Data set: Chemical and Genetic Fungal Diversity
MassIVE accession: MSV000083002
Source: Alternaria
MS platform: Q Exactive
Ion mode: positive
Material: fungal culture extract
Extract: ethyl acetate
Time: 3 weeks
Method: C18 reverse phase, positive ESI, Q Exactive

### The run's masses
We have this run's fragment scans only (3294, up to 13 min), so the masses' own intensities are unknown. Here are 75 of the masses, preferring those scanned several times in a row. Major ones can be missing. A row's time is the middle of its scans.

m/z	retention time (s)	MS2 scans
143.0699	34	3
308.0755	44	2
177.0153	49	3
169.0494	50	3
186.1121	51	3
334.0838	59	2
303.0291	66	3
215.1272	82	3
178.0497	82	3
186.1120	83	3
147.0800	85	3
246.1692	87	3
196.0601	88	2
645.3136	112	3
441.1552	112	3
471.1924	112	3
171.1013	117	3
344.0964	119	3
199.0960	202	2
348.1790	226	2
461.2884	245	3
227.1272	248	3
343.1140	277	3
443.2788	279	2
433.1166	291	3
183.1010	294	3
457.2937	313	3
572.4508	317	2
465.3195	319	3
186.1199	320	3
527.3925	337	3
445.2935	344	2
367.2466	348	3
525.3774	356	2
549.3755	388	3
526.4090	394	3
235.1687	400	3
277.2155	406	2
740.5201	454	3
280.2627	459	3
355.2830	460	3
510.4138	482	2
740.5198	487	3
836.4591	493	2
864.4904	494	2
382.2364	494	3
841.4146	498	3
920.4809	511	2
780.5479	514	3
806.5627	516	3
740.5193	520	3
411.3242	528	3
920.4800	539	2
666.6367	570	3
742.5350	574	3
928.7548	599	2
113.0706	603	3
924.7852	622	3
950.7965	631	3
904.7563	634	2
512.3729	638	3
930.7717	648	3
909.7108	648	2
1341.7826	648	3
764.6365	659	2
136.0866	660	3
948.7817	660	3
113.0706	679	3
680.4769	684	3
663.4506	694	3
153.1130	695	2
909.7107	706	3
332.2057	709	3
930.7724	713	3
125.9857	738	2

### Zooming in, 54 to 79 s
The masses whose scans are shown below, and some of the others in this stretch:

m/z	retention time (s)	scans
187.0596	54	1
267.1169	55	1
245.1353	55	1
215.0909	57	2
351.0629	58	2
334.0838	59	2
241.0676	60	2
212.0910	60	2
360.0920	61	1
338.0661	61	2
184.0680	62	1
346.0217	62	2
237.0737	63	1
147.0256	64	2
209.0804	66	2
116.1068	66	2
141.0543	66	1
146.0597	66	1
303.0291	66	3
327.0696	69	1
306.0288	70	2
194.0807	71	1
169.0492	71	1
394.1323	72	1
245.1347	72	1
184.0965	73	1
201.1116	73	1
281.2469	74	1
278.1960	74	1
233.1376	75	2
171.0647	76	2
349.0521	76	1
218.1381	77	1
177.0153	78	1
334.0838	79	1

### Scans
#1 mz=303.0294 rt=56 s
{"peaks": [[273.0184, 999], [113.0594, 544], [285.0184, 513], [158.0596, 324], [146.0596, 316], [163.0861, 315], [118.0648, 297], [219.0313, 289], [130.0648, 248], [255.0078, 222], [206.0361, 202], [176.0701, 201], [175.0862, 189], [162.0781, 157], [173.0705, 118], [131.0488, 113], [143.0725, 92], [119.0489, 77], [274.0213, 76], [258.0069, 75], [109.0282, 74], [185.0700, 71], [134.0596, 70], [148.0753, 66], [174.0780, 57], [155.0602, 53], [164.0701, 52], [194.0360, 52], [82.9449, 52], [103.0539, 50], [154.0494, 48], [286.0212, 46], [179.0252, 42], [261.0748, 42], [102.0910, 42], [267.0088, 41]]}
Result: C12H13Cl2N2O3+; most likely C12H12Cl2N2O3 as [M+H]+. No structure assigned. Estimated probability 0.92.
Peak assignments:
  285.0184 = C12H11Cl2N2O2+ (loss of H2O)
  273.0184 = C11H11Cl2N2O2+ (loss of CH2O)
  267.0088 = C12H9Cl2N2O+ (loss of 2 H2O)
  258.0069 = C11H10Cl2NO2+ (loss of CH3NO)
  255.0078 = C11H9Cl2N2O+ (loss of CH4O2)
  219.0313 = C11H8ClN2O+
  206.0361 = C11H9ClNO+ (loss of CH4ClNO2)
  194.0360 = C10H9ClNO+
  185.0700 = C11H9N2O+
  179.0252 = C10H8ClO+
  176.0701 = C10H10NO2+
  175.0862 = C10H11N2O+
  173.0705 = C10H9N2O+
  164.0701 = C9H10NO2+
  163.0861 = C9H11N2O+
  162.0781 = C9H10N2O+•
  158.0596 = C10H8NO+
  155.0602 = C10H7N2+
  154.0494 = C7H8NO3+
  148.0753 = C9H10NO+
  146.0596 = C9H8NO+
  134.0596 = C8H8NO+
  131.0488 = C9H7O+
  130.0648 = C9H8N+
  119.0489 = C8H7O+
  118.0648 = C8H8N+
  113.0594 = C6H9O2+
  109.0282 = C6H5O2+
  103.0539 = C8H7+
  82.9449 = CHCl2+

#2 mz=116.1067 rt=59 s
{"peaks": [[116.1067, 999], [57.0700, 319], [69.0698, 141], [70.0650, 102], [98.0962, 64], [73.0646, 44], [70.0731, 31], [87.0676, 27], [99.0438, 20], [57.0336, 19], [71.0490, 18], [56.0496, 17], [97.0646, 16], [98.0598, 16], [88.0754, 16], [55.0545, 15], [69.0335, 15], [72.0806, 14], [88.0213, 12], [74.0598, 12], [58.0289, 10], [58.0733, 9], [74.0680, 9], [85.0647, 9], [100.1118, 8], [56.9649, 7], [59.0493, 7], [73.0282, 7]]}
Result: The ion is C6H14NO+. Estimated probability 1.00.
Peak assignments:
  116.1067 = precursor
  98.0962 = C6H12N+ (loss of H2O)
  88.0754 = C4H10NO+ (loss of C2H4)
  73.0646 = C4H9O+ (loss of C2H5N)
  72.0806 = C4H10N+ (loss of C2H4O)
  71.0490 = C4H7O+ (loss of C2H7N)
  70.0650 = C4H8N+ (loss of C2H6O)
  69.0698 = C5H9+ (loss of CH5NO)
  57.0700 = C4H9+ (loss of C2H5NO)
  57.0336 = C3H5O+ (loss of C3H9N)
  56.0496 = C3H6N+ (loss of C3H8O)
  55.0545 = C4H7+ (loss of C2H7NO)

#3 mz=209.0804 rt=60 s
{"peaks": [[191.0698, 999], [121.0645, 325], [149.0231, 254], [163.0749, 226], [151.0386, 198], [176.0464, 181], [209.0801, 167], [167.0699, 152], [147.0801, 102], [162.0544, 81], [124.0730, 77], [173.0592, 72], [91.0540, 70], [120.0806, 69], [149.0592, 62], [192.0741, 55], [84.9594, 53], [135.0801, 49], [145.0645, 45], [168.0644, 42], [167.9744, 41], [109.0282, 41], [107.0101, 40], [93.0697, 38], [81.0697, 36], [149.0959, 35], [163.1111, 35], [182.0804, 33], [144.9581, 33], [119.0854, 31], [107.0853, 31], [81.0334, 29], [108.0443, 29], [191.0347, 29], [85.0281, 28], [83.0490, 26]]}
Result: The ion is C11H13O4+. Estimated probability 1.00.
Peak assignments:
  209.0801 = precursor
  191.0698 = C11H11O3+ (loss of H2O)
  176.0464 = C10H8O3+•
  173.0592 = C11H9O2+ (loss of 2 H2O)
  167.0699 = C9H11O3+ (loss of C2H2O)
  163.0749 = C10H11O2+ (loss of CH2O2)
  151.0386 = C8H7O3+ (loss of C3H6O)
  149.0592 = C9H9O2+ (loss of C2H4O2)
  149.0231 = C8H5O3+ (loss of C3H8O)
  147.0801 = C10H11O+ (loss of CH2O3)
  145.0645 = C10H9O+ (loss of CH2O2 + H2O)
  135.0801 = C9H11O+ (loss of C2H2O3)
  121.0645 = C8H9O+ (loss of C3H4O3)
  109.0282 = C6H5O2+
  91.0540 = C7H7+

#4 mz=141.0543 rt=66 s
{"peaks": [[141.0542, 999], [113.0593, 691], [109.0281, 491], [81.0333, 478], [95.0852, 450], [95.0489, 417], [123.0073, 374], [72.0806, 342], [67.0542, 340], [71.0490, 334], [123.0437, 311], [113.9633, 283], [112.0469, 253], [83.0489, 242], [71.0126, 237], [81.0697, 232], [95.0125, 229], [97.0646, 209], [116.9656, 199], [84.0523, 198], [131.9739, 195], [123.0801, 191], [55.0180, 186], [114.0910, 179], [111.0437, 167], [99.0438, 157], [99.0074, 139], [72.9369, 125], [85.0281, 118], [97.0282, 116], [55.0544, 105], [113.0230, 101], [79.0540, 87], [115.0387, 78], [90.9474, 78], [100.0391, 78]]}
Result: The ion is C7H9O3+. Estimated probability 1.00.
Peak assignments:
  141.0542 = precursor
  123.0437 = C7H7O2+ (loss of H2O)
  115.0387 = C5H7O3+ (loss of C2H2)
  113.0593 = C6H9O2+ (loss of CO)
  113.0230 = C5H5O3+ (loss of C2H4)
  111.0437 = C6H7O2+ (loss of CH2O)
  109.0281 = C6H5O2+ (loss of CH4O)
  99.0438 = C5H7O2+ (loss of C2H2O)
  99.0074 = C4H3O3+ (loss of C3H6)
  97.0646 = C6H9O+ (loss of CO2)
  97.0282 = C5H5O2+ (loss of C2H4O)
  95.0489 = C6H7O+ (loss of CH2O2)
  95.0125 = C5H3O2+ (loss of C2H6O)
  85.0281 = C4H5O2+ (loss of C3H4O)
  83.0489 = C5H7O+ (loss of C2H2O2)
  81.0333 = C5H5O+ (loss of C2H4O2)
  79.0540 = C6H7+ (loss of CH2O3)
  71.0490 = C4H7O+ (loss of C3H2O2)
  71.0126 = C3H3O2+ (loss of C4H6O)
  67.0542 = C5H7+ (loss of C2H2O3)
  55.0544 = C4H7+ (loss of C3H2O3)
  55.0180 = C3H3O+ (loss of C4H6O2)

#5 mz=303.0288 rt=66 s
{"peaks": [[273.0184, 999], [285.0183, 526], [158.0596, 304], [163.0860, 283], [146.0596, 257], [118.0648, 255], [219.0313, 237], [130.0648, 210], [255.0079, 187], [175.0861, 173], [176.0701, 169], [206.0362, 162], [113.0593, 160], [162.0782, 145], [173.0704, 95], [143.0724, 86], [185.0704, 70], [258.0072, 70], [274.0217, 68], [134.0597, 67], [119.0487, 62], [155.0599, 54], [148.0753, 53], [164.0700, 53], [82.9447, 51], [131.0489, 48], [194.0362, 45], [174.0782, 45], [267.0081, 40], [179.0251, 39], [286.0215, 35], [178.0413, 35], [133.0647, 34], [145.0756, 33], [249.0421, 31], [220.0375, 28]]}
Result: C12H13Cl2N2O3+; most likely C12H12Cl2N2O3 as [M+H]+. No structure assigned. Estimated probability 0.92.
Peak assignments:
  285.0183 = C12H11Cl2N2O2+ (loss of H2O)
  273.0184 = C11H11Cl2N2O2+ (loss of CH2O)
  258.0072 = C11H10Cl2NO2+ (loss of CH3NO)
  255.0079 = C11H9Cl2N2O+ (loss of CH4O2)
  219.0313 = C11H8ClN2O+
  206.0362 = C11H9ClNO+ (loss of CH4ClNO2)
  194.0362 = C10H9ClNO+
  185.0704 = C11H9N2O+
  176.0701 = C10H10NO2+
  175.0861 = C10H11N2O+
  173.0704 = C10H9N2O+
  164.0700 = C9H10NO2+
  163.0860 = C9H11N2O+
  162.0782 = C9H10N2O+•
  158.0596 = C10H8NO+
  155.0599 = C10H7N2+
  148.0753 = C9H10NO+
  146.0596 = C9H8NO+
  134.0597 = C8H8NO+
  131.0489 = C9H7O+
  130.0648 = C9H8N+
  119.0487 = C8H7O+
  118.0648 = C8H8N+
  113.0593 = C6H9O2+
  82.9447 = CHCl2+

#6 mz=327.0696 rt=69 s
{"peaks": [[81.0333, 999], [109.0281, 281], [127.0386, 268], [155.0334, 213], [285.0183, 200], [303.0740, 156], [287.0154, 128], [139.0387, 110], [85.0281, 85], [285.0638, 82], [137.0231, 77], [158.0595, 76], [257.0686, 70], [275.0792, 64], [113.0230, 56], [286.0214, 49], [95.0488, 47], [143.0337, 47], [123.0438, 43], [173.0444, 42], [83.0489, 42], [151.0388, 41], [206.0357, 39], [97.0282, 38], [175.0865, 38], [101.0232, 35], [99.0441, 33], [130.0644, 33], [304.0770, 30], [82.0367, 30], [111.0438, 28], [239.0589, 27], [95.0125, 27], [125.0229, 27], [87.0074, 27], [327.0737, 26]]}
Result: Tentative composition C14H15O9+. Estimated probability 0.56.
Peak assignments:
  327.0737 = precursor
  173.0444 = C7H9O5+
  155.0334 = C7H7O4+
  151.0388 = C8H7O3+
  143.0337 = C6H7O4+
  139.0387 = C7H7O3+
  137.0231 = C7H5O3+
  127.0386 = C6H7O3+
  123.0438 = C7H7O2+
  113.0230 = C5H5O3+
  109.0281 = C6H5O2+
  95.0488 = C6H7O+
  85.0281 = C4H5O2+
  83.0489 = C5H7O+
  81.0333 = C5H5O+

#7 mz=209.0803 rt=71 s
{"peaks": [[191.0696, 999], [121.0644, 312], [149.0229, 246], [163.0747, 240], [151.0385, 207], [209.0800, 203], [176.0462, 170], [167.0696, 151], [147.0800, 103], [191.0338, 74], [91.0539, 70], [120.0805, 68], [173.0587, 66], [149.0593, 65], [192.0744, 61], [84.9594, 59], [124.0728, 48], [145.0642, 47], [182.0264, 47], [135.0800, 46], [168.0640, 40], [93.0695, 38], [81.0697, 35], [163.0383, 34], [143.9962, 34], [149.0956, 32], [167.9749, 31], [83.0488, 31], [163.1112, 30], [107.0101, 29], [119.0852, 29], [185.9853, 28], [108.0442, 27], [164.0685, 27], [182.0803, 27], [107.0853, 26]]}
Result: The ion is C11H13O4+. Estimated probability 1.00.
Peak assignments:
  209.0800 = precursor
  191.0696 = C11H11O3+ (loss of H2O)
  176.0462 = C10H8O3+•
  173.0587 = C11H9O2+ (loss of 2 H2O)
  167.0696 = C9H11O3+ (loss of C2H2O)
  163.0747 = C10H11O2+ (loss of CH2O2)
  151.0385 = C8H7O3+ (loss of C3H6O)
  149.0593 = C9H9O2+ (loss of C2H4O2)
  149.0229 = C8H5O3+ (loss of C3H8O)
  147.0800 = C10H11O+ (loss of CH2O3)
  145.0642 = C10H9O+ (loss of CH2O2 + H2O)
  135.0800 = C9H11O+ (loss of C2H2O3)
  121.0644 = C8H9O+ (loss of C3H4O3)
  91.0539 = C7H7+

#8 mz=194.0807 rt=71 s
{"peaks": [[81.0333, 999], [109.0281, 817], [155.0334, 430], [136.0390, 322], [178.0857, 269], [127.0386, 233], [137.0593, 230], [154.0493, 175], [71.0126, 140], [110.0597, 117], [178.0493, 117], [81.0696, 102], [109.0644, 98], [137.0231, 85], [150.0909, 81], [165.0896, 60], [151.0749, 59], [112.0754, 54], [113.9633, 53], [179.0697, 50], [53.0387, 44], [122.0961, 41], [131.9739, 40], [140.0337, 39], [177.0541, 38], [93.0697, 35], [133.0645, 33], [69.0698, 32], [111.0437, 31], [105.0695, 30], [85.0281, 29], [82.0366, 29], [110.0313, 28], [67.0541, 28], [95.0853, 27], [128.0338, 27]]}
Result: The ion is C10H12NO3+. Estimated probability 0.96.
Peak assignments:
  178.0493 = C9H8NO3+ (loss of CH4)
  154.0493 = C7H8NO3+ (loss of C3H4)
  151.0749 = C9H11O2+ (loss of HNCO)
  150.0909 = C9H12NO+ (loss of CO2)
  137.0593 = C8H9O2+ (loss of C2H3NO)
  137.0231 = C7H5O3+ (loss of C3H7N)
  136.0390 = C7H6NO2+ (loss of C3H6O)
  127.0386 = C6H7O3+ (loss of C4H5N)
  122.0961 = C8H12N+ (loss of C2O3)
  112.0754 = C6H10NO+ (loss of C4H2O2)
  110.0597 = C6H8NO+ (loss of C4H4O2)
  109.0644 = C7H9O+ (loss of C3H3NO2)
  109.0281 = C6H5O2+ (loss of C4H7NO)
  81.0696 = C6H9+
  81.0333 = C5H5O+
  71.0126 = C3H3O2+
  53.0387 = C4H5+

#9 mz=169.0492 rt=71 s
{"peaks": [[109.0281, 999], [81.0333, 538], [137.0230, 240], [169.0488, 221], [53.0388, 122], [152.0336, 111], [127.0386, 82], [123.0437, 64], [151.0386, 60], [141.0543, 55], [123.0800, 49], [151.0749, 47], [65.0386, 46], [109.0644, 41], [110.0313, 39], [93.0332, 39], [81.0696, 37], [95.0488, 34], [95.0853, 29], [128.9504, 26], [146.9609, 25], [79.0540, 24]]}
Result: Level 3: related to the [M+H-H2O]+ ion of Vanylglycol, COc1cc(C(O)CO)ccc1O, with +O -CH2 (+1.9793 Da). That gives C8H9O4+. The formula is firmer than the structure.
Peak assignments:
  169.0488 = precursor
  151.0386 = C8H7O3+ (loss of H2O)
  137.0230 = C7H5O3+ (loss of CH4O)
  127.0386 = C6H7O3+ (loss of C2H2O)
  123.0437 = C7H7O2+ (loss of CH2O2)
  109.0281 = C6H5O2+ (loss of C2H4O2)
  95.0488 = C6H7O+ (loss of C2H2O3)
  93.0332 = C6H5O+ (loss of C2H4O3)
  81.0333 = C5H5O+ (loss of C3H4O3)
  79.0540 = C6H7+ (loss of C2H2O4)
  65.0386 = C5H5+
  53.0388 = C4H5+

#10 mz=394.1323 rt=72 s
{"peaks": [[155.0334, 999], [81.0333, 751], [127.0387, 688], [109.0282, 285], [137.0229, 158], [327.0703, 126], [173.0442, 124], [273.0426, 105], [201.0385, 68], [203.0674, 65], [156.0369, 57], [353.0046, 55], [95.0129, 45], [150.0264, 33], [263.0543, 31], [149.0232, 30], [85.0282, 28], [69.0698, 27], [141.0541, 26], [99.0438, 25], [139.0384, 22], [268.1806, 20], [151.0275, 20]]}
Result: C15H24NO11+; most likely C15H20O11 as [M+NH4]+. No structure assigned. Estimated probability 0.96.
Peak assignments:
  327.0703 = C14H15O9+
  201.0385 = C8H9O6+
  173.0442 = C7H9O5+
  155.0334 = C7H7O4+
  137.0229 = C7H5O3+
  127.0387 = C6H7O3+
  109.0282 = C6H5O2+
  95.0129 = C5H3O2+
  81.0333 = C5H5O+

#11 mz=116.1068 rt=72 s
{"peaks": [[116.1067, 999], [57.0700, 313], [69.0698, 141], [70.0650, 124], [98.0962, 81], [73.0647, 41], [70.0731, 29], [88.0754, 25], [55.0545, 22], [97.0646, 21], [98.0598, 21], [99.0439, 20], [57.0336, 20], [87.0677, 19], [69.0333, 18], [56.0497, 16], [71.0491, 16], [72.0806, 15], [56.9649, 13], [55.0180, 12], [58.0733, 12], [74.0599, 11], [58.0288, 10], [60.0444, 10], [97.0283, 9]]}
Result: The ion is C6H14NO+. Estimated probability 1.00.
Peak assignments:
  116.1067 = precursor
  98.0962 = C6H12N+ (loss of H2O)
  88.0754 = C4H10NO+ (loss of C2H4)
  73.0647 = C4H9O+ (loss of C2H5N)
  72.0806 = C4H10N+ (loss of C2H4O)
  71.0491 = C4H7O+ (loss of C2H7N)
  70.0650 = C4H8N+ (loss of C2H6O)
  69.0698 = C5H9+ (loss of CH5NO)
  57.0700 = C4H9+ (loss of C2H5NO)
  57.0336 = C3H5O+ (loss of C3H9N)
  56.0497 = C3H6N+ (loss of C3H8O)
  55.0545 = C4H7+ (loss of C2H7NO)

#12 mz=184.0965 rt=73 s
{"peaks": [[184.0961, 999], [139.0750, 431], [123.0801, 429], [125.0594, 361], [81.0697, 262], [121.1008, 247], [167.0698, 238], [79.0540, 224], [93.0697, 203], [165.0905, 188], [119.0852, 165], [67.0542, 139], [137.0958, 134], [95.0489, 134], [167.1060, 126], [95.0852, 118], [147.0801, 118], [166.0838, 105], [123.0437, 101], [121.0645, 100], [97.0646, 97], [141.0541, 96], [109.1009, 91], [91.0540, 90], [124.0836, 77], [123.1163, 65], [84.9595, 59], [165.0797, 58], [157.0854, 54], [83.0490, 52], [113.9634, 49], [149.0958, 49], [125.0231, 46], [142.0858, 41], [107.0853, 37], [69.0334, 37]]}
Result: The ion is C9H14NO3+. Estimated probability 1.00.
Peak assignments:
  184.0961 = precursor
  167.0698 = C9H11O3+ (loss of NH3)
  157.0854 = C8H13O3+ (loss of HCN)
  142.0858 = C7H12NO2+ (loss of C2H2O)
  141.0541 = C7H9O3+ (loss of C2H5N)
  139.0750 = C8H11O2+ (loss of CH3NO)
  125.0594 = C7H9O2+ (loss of C2H5NO)
  125.0231 = C6H5O3+ (loss of C3H9N)
  123.0801 = C8H11O+ (loss of CH3NO2)
  123.0437 = C7H7O2+ (loss of C2H7NO)
  121.0645 = C8H9O+ (loss of CH5NO2)
  109.1009 = C8H13+ (loss of CHNO3)
  107.0853 = C8H11+ (loss of CH3NO3)
  97.0646 = C6H9O+ (loss of C3H5NO2)
  95.0852 = C7H11+ (loss of C2H3NO3)
  95.0489 = C6H7O+ (loss of C3H7NO2)
  93.0697 = C7H9+ (loss of C2H5NO3)
  91.0540 = C7H7+ (loss of C2H7NO3)
  83.0490 = C5H7O+
  81.0697 = C6H9+
  79.0540 = C6H7+
  69.0334 = C4H5O+
  67.0542 = C5H7+

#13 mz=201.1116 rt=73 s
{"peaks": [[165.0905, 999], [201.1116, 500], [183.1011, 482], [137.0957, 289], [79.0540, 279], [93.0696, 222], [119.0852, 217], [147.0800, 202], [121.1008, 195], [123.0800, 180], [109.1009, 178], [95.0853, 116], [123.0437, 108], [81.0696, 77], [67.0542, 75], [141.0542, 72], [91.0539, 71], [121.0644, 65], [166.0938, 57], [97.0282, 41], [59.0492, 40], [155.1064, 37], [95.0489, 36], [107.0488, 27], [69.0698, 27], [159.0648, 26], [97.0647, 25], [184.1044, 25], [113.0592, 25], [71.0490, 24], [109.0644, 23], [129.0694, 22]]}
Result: The ion is C10H17O4+. Estimated probability 1.00.
Peak assignments:
  201.1116 = precursor
  183.1011 = C10H15O3+ (loss of H2O)
  165.0905 = C10H13O2+ (loss of 2 H2O)
  147.0800 = C10H11O+ (loss of 3 H2O)
  141.0542 = C7H9O3+ (loss of C3H8O)
  137.0957 = C9H13O+ (loss of CH2O2 + H2O)
  123.0800 = C8H11O+ (loss of C2H6O3)
  123.0437 = C7H7O2+
  121.0644 = C8H9O+
  119.0852 = C9H11+
  109.1009 = C8H13+ (loss of C2H4O4)
  97.0282 = C5H5O2+
  95.0853 = C7H11+
  93.0696 = C7H9+
  91.0539 = C7H7+
  81.0696 = C6H9+
  79.0540 = C6H7+
  67.0542 = C5H7+

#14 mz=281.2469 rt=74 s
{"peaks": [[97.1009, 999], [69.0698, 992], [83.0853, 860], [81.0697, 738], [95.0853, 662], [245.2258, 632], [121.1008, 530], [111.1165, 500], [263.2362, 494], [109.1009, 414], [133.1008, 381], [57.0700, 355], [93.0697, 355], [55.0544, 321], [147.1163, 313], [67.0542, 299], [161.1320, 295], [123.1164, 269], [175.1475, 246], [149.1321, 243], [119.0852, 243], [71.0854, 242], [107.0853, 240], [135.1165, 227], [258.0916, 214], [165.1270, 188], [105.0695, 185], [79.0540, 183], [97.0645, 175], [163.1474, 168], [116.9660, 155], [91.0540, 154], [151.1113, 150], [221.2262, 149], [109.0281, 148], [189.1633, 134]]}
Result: The ion is C18H33O2+. Estimated probability 1.00.
Peak assignments:
  263.2362 = C18H31O+ (loss of H2O)
  245.2258 = C18H29+ (loss of 2 H2O)
  221.2262 = C16H29+ (loss of C2H4O2)
  165.1270 = C11H17O+
  163.1474 = C12H19+
  151.1113 = C10H15O+
  149.1321 = C11H17+
  147.1163 = C11H15+
  135.1165 = C10H15+
  133.1008 = C10H13+
  123.1164 = C9H15+
  119.0852 = C9H11+
  111.1165 = C8H15+
  109.1009 = C8H13+
  107.0853 = C8H11+
  105.0695 = C8H9+
  97.1009 = C7H13+
  97.0645 = C6H9O+
  95.0853 = C7H11+
  93.0697 = C7H9+
  91.0540 = C7H7+
  83.0853 = C6H11+
  81.0697 = C6H9+
  79.0540 = C6H7+
  71.0854 = C5H11+
  69.0698 = C5H9+
  67.0542 = C5H7+
  57.0700 = C4H9+
  55.0544 = C4H7+

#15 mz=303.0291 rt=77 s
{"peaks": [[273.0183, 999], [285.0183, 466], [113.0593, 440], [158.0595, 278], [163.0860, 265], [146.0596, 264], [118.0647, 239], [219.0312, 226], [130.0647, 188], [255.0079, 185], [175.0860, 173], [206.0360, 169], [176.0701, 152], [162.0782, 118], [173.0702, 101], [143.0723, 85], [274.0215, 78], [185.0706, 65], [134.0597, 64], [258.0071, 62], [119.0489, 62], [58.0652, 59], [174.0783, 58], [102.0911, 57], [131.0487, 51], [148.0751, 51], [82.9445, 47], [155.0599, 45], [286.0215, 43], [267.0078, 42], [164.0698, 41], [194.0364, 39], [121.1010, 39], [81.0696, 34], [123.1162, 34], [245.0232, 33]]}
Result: C12H13Cl2N2O3+; most likely C12H12Cl2N2O3 as [M+H]+. No structure assigned. Estimated probability 0.92.
Peak assignments:
  285.0183 = C12H11Cl2N2O2+ (loss of H2O)
  273.0183 = C11H11Cl2N2O2+ (loss of CH2O)
  267.0078 = C12H9Cl2N2O+ (loss of 2 H2O)
  258.0071 = C11H10Cl2NO2+ (loss of CH3NO)
  255.0079 = C11H9Cl2N2O+ (loss of CH4O2)
  219.0312 = C11H8ClN2O+
  206.0360 = C11H9ClNO+ (loss of CH4ClNO2)
  185.0706 = C11H9N2O+
  176.0701 = C10H10NO2+
  175.0860 = C10H11N2O+
  173.0702 = C10H9N2O+
  164.0698 = C9H10NO2+
  163.0860 = C9H11N2O+
  162.0782 = C9H10N2O+•
  158.0595 = C10H8NO+
  155.0599 = C10H7N2+
  148.0751 = C9H10NO+
  146.0596 = C9H8NO+
  134.0597 = C8H8NO+
  131.0487 = C9H7O+
  130.0647 = C9H8N+
  119.0489 = C8H7O+
  118.0647 = C8H8N+
  113.0593 = C6H9O2+
  82.9445 = CHCl2+
  58.0652 = C3H8N+

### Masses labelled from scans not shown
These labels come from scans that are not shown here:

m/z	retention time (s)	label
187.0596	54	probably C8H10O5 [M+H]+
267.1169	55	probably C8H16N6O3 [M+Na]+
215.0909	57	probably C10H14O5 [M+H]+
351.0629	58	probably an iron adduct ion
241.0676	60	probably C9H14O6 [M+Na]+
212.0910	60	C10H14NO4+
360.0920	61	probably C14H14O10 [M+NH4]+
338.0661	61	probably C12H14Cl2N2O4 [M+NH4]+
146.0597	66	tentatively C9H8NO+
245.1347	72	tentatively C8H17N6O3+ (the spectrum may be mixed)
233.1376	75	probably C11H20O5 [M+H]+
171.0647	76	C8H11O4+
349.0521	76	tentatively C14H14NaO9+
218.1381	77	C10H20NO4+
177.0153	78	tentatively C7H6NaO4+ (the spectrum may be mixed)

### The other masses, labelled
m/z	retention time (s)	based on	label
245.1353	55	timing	probably [M+H]+ of the molecule that gives 267.1169 (C8H16N6O3)
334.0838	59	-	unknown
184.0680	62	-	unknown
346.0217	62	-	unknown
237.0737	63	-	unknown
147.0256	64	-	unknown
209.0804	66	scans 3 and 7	C11H13O4+
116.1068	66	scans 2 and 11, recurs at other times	C6H14NO+ (perhaps background, or a peak's tail)
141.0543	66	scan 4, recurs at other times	C7H9O3+ (perhaps background, or a peak's tail)
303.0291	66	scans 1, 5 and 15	probably C12H12Cl2N2O3 [M+H]+
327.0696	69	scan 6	tentatively C14H15O9+
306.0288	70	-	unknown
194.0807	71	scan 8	C10H12NO3+
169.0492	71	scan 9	C8H9O4+
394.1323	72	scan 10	probably C15H20O11 [M+NH4]+
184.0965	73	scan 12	C9H14NO3+
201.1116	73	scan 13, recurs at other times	C10H17O4+ (perhaps background, or a peak's tail)
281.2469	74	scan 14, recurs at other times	C18H33O2+ (perhaps background, or a peak's tail)
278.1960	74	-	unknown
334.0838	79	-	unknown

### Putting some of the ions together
- At 55 s, 2 masses probably come from one molecule, C8H16N6O3: 267.1169 [M+Na]+ and 245.1353 [M+H]+.